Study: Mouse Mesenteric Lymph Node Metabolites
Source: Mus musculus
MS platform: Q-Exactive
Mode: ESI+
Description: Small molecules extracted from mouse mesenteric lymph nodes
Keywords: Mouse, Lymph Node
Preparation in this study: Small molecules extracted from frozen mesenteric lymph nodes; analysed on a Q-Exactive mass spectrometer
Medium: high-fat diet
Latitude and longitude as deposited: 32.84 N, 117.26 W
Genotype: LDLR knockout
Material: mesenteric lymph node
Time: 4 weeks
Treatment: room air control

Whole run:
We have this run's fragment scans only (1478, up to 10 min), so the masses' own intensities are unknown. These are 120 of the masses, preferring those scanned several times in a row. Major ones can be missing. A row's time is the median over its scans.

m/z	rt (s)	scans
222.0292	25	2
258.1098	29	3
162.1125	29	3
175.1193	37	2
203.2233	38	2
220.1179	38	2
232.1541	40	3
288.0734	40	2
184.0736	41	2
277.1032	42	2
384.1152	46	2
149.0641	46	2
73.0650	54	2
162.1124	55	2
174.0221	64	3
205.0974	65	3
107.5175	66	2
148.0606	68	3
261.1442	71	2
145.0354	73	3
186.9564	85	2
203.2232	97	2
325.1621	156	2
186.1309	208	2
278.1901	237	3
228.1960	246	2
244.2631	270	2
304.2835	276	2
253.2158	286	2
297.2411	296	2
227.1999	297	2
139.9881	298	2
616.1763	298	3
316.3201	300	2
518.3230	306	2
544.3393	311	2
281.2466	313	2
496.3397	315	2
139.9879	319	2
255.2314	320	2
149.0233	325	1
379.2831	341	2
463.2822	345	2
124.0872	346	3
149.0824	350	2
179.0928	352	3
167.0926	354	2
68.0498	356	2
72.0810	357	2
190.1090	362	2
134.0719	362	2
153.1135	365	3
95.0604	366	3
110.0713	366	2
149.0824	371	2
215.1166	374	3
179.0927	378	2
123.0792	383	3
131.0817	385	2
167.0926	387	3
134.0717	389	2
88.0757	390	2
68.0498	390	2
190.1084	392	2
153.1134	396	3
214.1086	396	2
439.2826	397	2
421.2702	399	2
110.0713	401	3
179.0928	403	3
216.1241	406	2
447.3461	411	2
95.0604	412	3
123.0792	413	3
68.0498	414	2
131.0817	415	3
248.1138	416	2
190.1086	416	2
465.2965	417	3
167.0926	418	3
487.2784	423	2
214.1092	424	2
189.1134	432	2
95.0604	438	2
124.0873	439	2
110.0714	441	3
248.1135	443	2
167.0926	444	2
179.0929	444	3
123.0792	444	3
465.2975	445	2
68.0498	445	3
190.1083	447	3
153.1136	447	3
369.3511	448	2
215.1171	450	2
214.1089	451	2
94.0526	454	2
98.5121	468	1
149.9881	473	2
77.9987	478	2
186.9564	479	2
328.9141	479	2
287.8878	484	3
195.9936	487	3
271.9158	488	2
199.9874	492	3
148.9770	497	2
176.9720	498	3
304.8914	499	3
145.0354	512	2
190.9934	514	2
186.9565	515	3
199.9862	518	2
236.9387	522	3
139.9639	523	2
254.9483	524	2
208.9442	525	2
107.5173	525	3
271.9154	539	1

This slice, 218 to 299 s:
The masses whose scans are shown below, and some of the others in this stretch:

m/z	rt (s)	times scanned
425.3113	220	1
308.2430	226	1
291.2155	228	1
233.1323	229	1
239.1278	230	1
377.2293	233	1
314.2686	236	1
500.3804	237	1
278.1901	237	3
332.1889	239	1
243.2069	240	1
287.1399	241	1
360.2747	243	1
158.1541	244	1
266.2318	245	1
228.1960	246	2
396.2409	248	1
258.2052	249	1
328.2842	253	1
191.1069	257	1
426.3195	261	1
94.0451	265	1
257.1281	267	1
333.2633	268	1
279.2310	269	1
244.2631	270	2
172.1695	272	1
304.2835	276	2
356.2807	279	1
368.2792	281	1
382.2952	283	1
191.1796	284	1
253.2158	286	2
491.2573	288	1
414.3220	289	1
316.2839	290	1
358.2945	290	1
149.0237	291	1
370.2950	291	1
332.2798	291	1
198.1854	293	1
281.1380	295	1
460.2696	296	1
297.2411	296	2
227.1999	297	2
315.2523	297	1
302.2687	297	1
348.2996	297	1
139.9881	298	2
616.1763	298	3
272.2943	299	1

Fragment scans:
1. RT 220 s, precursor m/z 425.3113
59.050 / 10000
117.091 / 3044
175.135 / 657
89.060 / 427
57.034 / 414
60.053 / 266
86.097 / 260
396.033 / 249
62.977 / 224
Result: PPG (7), C21H44O8, [M+H]+, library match (level 2). SMILES C(C)(CO)OCC(C)OCC(C)OCC(C)OCC(C)OCC(C)OCC(C)O.
Peak assignments: 117.091 = C6H13O2+; 59.050 = C3H7O+; 57.034 = C3H5O+

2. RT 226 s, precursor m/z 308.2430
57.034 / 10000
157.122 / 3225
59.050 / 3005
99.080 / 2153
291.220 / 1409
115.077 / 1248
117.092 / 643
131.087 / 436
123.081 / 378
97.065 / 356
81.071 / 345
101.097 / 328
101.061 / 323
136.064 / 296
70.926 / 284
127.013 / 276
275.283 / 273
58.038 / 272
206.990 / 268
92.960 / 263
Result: C15H34NO5+; most likely C15H30O5 as [M+NH4]+. No structure assigned.
Peak assignments: 157.122 = C9H17O2+; 131.087 = C10H11+; 117.092 = C6H13O2+; 99.080 = C6H11O+; 59.050 = C3H7O+; 57.034 = C3H5O+
Possible structures for C15H30O5 [M+NH4]+ (probability): C=CCOCC(C)OCC(C)OCC(C)OCC(C)O (44%); 2-[2-[2-(2-prop-2-enoxypropoxy)propoxy]propoxy]propan-1-ol, C=CCOC(C)COC(C)COC(C)COC(C)CO (9%); CC1COC(C)COC(C)COC(C)COC(C)CO1 (in silico) (3%); not listed (44%)

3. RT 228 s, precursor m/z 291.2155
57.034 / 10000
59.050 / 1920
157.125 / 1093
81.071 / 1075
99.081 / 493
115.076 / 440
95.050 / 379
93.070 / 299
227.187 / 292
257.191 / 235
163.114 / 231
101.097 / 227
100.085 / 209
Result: Appears at about the same time as scan 2, and together they fit one molecule, C15H30O5, as [M+NH4]+ there and [M+H]+ here. Tentatively C=CCOCC(C)OCC(C)OCC(C)OCC(C)O or a related isomer (C15H30O5, [M+H]+).
Peak assignments: 115.076 = C6H11O2+; 99.081 = C6H11O+; 81.071 = C6H9+; 59.050 = C3H7O+; 57.034 = C3H5O+
Possible structures for C15H30O5 [M+H]+ (probability): C=CCOCC(C)OCC(C)OCC(C)OCC(C)O (40%); 2-[2-[2-(2-prop-2-enoxypropoxy)propoxy]propoxy]propan-1-ol, C=CCOC(C)COC(C)COC(C)COC(C)CO (18%); not listed (42%)

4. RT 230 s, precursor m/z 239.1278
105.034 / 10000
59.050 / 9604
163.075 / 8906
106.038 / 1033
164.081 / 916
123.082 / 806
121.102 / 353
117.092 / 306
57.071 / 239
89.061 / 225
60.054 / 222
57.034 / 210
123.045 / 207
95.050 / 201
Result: C13H19O4+; most likely C13H18O4 as [M+H]+. No structure assigned.
Peak assignments: 163.075 = C10H11O2+ (C3H8O2 lost); 105.034 = C7H5O+; 59.050 = C3H7O+
Possible structures for C13H18O4 [M+H]+ (probability): 2-[2-(2-methoxyethoxy)ethoxy]-1-phenylethanone, COCCOCCOCC(=O)c1ccccc1 (14%); 1-(2-hydroxypropoxy)propan-2-yl benzoate, CC(O)COCC(C)OC(=O)c1ccccc1 (9%); not listed (77%)

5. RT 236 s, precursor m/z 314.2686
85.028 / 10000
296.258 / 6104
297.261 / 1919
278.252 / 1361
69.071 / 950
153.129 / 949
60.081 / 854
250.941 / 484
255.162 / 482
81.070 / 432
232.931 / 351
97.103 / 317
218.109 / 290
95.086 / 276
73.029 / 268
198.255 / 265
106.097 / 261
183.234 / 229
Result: Composition C18H36NO3+; not identified further.
Peak assignments: 296.258 = C18H34NO2+ (H2O lost); 85.028 = C4H5O2+; 81.070 = C6H9+; 69.071 = C5H9+; 60.081 = C3H10N+

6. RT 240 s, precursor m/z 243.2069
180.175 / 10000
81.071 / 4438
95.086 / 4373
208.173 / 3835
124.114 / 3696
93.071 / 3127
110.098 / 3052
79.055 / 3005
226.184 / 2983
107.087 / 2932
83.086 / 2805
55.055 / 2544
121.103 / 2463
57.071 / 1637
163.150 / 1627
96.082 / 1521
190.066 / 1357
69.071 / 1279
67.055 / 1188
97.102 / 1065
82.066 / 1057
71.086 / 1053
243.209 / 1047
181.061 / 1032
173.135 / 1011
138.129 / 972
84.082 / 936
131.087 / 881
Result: C13H27N2O2+; most likely C13H23NO2 as [M+NH4]+. No structure assigned.
Peak assignments: 243.209 = C13H27N2O2+ precursor; 180.175 = C12H22N+ (CH5NO2 lost); 138.129 = C9H16N+; 121.103 = C9H13+; 110.098 = C7H12N+; 107.087 = C8H11+; 97.102 = C7H13+; 96.082 = C6H10N+; 95.086 = C7H11+; 93.071 = C7H9+; 84.082 = C5H10N+; 83.086 = C6H11+; 82.066 = C5H8N+; 81.071 = C6H9+; 79.055 = C6H7+; 71.086 = C5H11+; 69.071 = C5H9+; 67.055 = C5H7+; 57.071 = C4H9+; 55.055 = C4H7+
Possible structures for C13H23NO2 [M+NH4]+ (probability): 12-cyanododecanoic acid, N#CCCCCCCCCCCCC(=O)O (32%); not listed (68%)

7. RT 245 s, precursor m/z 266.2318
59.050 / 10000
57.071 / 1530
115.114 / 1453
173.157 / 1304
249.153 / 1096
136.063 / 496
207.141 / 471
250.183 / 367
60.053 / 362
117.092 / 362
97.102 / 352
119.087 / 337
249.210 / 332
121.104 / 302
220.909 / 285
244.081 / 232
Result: Composition C13H32NO4+; not identified further. Another ion of the same compound would help confirm this.
Peak assignments: 59.050 = C3H7O+; 57.071 = C4H9+

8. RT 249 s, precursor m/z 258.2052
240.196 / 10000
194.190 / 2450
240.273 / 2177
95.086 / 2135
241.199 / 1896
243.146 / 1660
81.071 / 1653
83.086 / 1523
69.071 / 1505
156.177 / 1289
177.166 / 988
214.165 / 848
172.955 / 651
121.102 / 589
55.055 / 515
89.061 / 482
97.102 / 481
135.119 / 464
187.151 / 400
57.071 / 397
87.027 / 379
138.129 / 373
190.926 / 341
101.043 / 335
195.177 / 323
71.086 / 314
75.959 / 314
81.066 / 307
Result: C14H28NO3+; most likely C14H27NO3 as [M+H]+. No structure assigned.
Peak assignments: 240.196 = C14H26NO2+ (H2O lost); 194.190 = C13H24N+ (CH2O2 + H2O lost); 121.102 = C9H13+; 97.102 = C7H13+; 95.086 = C7H11+; 83.086 = C6H11+; 81.071 = C6H9+; 69.071 = C5H9+; 55.055 = C4H7+
Possible structures for C14H27NO3 [M+H]+ (probability): 14-amino-14-oxotetradecanoic acid, NC(=O)CCCCCCCCCCCCC(=O)O (in silico) (16%); not listed (84%)

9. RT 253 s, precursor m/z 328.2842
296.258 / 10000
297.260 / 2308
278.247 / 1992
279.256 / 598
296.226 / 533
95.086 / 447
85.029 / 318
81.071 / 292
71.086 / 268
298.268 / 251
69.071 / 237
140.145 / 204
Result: C19H38NO3+; most likely C19H37NO3 as [M+H]+. No structure assigned.
Peak assignments: 296.258 = C18H34NO2+ (CH4O lost); 278.247 = C18H32NO+; 95.086 = C7H11+

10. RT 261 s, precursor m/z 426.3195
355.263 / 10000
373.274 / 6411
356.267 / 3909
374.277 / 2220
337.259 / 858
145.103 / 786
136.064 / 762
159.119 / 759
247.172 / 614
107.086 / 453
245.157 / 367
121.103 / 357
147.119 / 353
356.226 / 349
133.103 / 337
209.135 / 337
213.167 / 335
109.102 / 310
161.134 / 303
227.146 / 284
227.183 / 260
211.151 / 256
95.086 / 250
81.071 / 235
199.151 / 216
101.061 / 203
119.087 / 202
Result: C24H40O5, seen as [M+NH4]+. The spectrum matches cholic acid, CC(CCC(=O)O)C1CCC2C3C(O)CC4CC(O)CCC4(C)C3CC(O)C12C (MSI level 2).
Peak assignments: 373.274 = C24H37O3+ (2 H2O + NH3 lost); 355.263 = C24H35O2+; 119.087 = C9H11+; 107.086 = C8H11+; 101.061 = C5H9O2+ (*C(C)CCC(=O)O); 95.086 = C7H11+; 81.071 = C6H9+

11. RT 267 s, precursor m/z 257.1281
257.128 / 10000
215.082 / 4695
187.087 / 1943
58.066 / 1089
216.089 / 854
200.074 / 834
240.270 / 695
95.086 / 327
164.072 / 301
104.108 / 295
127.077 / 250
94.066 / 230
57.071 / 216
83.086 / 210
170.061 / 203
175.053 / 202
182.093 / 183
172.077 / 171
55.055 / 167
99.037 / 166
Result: Composition C15H17N2O2+; not identified further.
Peak assignments: 257.128 = C15H17N2O2+ precursor; 215.082 = C12H11N2O2+ (C3H6 lost); 187.087 = C11H11N2O+ (C4H6O lost); 170.061 = C11H8NO+ (C4H9NO lost); 127.077 = C7H11O2+; 95.086 = C7H11+; 94.066 = C6H8N+; 83.086 = C6H11+; 58.066 = C3H8N+; 57.071 = C4H9+

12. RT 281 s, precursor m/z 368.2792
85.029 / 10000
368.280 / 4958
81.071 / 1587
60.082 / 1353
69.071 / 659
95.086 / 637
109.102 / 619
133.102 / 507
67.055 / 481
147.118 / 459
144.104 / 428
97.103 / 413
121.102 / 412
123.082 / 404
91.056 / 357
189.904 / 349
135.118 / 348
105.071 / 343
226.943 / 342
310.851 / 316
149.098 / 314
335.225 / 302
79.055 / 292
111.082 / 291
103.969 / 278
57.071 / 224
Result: Composition C21H38NO4+; not identified further. Class: Fatty Acyls.
Peak assignments: 368.280 = C21H38NO4+ precursor; 133.102 = C10H13+; 123.082 = C8H11O+; 121.102 = C9H13+; 109.102 = C8H13+; 95.086 = C7H11+; 85.029 = C4H5O2+; 81.071 = C6H9+; 69.071 = C5H9+; 67.055 = C5H7+; 60.082 = C3H10N+

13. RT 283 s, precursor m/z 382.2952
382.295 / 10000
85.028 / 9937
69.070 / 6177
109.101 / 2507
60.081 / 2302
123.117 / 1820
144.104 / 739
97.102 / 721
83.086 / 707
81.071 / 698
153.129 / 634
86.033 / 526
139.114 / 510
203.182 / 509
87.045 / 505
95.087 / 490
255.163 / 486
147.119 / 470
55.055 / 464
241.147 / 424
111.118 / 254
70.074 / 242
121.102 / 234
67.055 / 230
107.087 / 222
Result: Composition C22H40NO4+; not identified further.
Peak assignments: 382.295 = C22H40NO4+ precursor; 123.117 = C9H15+; 109.101 = C8H13+; 97.102 = C7H13+; 95.087 = C7H11+; 87.045 = C4H7O2+; 85.028 = C4H5O2+; 83.086 = C6H11+; 81.071 = C6H9+; 69.070 = C5H9+; 60.081 = C3H10N+; 55.055 = C4H7+

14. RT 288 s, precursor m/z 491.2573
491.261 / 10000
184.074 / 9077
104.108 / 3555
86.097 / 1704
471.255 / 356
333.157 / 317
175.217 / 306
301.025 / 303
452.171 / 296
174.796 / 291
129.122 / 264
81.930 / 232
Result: By mass alone: 104.108 C5H14NO+, 86.097 C5H12N+.

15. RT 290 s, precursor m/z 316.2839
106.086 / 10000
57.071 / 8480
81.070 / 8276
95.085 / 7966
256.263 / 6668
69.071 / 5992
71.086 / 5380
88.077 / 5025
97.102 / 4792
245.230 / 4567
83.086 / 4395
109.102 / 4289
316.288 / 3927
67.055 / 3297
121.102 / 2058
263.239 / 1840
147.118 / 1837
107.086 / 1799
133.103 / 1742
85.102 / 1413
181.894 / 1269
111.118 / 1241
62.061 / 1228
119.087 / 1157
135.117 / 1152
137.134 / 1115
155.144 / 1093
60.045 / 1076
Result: Ion formula probably C18H38NO3+.
Peak assignments: 316.288 = C18H38NO3+ precursor; 263.239 = C18H31O+ (2 H2O + NH3 lost); 256.263 = C16H34NO+ (C2H4O2 lost); 155.144 = C10H19O+; 147.118 = C11H15+; 137.134 = C10H17+; 135.117 = C10H15+; 121.102 = C9H13+; 119.087 = C9H11+; 111.118 = C8H15+; 109.102 = C8H13+; 107.086 = C8H11+; 106.086 = C4H12NO2+; 97.102 = C7H13+; 95.085 = C7H11+; 88.077 = C4H10NO+; 85.102 = C6H13+; 83.086 = C6H11+; 81.070 = C6H9+; 71.086 = C5H11+; 69.071 = C5H9+; 67.055 = C5H7+; 62.061 = C2H8NO+; 60.045 = C2H6NO+; 57.071 = C4H9+

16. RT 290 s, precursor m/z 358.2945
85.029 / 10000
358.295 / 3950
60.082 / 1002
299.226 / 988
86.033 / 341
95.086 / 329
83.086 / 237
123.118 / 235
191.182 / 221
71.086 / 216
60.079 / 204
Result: Composition C20H40NO4+; not identified further. Class: Fatty Acyls.
Peak assignments: 358.295 = C20H40NO4+ precursor; 85.029 = C4H5O2+; 60.082 = C3H10N+

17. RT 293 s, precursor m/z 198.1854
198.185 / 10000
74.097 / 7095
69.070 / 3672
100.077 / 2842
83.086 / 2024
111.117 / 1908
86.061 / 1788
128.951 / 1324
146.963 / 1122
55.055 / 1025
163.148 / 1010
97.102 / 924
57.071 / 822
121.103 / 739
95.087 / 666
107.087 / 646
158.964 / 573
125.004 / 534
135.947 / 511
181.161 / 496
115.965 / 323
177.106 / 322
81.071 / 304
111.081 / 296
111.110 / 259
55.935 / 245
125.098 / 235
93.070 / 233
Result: C12H24NO+; most likely C12H23NO as [M+H]+. No structure assigned.
Peak assignments: 198.185 = C12H24NO+ precursor; 163.148 = C12H19+ (H2O + NH3 lost); 111.117 = C8H15+ (C4H9NO lost); 111.081 = C7H11O+ (C5H13N lost); 107.087 = C8H11+; 100.077 = C5H10NO+ (C7H14 lost); 97.102 = C7H13+; 95.087 = C7H11+; 86.061 = C4H8NO+; 83.086 = C6H11+; 81.071 = C6H9+; 74.097 = C4H12N+; 69.070 = C5H9+; 57.071 = C4H9+; 55.055 = C4H7+

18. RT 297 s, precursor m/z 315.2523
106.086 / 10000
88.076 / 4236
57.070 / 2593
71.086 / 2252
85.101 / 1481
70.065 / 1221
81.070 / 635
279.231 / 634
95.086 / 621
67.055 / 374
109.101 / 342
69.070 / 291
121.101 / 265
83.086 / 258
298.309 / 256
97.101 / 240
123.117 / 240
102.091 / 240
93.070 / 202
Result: By mass alone: 106.086 C4H12NO2+, 95.086 C7H11+, 88.076 C4H10NO+, 85.101 C6H13+, 81.070 C6H9+, 71.086 C5H11+, 70.065 C4H8N+, 57.070 C4H9+.

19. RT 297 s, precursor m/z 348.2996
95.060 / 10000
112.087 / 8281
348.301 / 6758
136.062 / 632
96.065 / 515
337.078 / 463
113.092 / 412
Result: C21H38N3O+; most likely C21H37N3O as [M+H]+. No structure assigned. Class: Fatty Acyls.
Peak assignments: 348.301 = C21H38N3O+ precursor; 112.087 = C5H10N3+; 95.060 = C5H7N2+

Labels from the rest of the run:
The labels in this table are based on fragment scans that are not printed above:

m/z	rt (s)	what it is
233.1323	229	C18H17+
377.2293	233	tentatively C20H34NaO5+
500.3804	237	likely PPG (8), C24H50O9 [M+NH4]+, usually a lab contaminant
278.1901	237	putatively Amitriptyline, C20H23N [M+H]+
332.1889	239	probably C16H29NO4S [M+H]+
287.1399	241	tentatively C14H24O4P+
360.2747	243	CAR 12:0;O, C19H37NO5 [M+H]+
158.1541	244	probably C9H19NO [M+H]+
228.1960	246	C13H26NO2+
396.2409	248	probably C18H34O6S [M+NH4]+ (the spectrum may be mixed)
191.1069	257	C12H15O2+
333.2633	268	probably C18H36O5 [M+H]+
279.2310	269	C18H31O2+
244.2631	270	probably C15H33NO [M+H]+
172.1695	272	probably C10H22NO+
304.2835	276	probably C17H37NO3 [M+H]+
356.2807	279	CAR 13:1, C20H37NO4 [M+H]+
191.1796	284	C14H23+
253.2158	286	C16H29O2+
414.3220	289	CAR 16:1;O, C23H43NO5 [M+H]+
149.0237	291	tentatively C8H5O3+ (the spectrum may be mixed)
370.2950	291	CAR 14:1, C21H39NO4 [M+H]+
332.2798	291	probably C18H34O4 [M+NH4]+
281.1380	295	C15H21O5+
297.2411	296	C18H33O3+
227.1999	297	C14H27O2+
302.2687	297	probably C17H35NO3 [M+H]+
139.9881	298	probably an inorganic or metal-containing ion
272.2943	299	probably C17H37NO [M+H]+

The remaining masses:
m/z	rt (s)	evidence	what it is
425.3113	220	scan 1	putatively PPG (7), C21H44O8 [M+H]+, usually a lab contaminant
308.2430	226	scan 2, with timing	probably [M+NH4]+ of the molecule that gives 291.2155 (tentatively C=CCOCC(C)OCC(C)OCC(C)OCC(C)O or an isomer), usually a lab contaminant
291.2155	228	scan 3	tentatively C=CCOCC(C)OCC(C)OCC(C)OCC(C)O or an isomer, C15H30O5 [M+H]+, usually a lab contaminant
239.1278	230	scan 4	probably C13H18O4 [M+H]+
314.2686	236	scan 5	C18H36NO3+
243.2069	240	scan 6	probably C13H23NO2 [M+NH4]+
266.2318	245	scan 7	probably C13H32NO4+
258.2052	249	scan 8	probably C14H27NO3 [M+H]+
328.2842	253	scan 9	probably C19H37NO3 [M+H]+
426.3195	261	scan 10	putatively cholic acid, C24H40O5 [M+NH4]+
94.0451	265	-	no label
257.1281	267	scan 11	C15H17N2O2+
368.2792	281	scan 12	C21H38NO4+
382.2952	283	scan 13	C22H40NO4+
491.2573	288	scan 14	no label
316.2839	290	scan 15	tentatively C18H38NO3+
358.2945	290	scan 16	C20H40NO4+
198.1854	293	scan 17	probably C12H23NO [M+H]+
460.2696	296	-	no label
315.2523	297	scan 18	no label
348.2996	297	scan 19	probably C21H37N3O [M+H]+
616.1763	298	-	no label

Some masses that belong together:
- At 228 s, 2 masses probably come from one molecule, tentatively C=CCOCC(C)OCC(C)OCC(C)OCC(C)O or an isomer (C15H30O5), usually a lab contaminant: 291.2155 [M+H]+ and 308.2430 [M+NH4]+.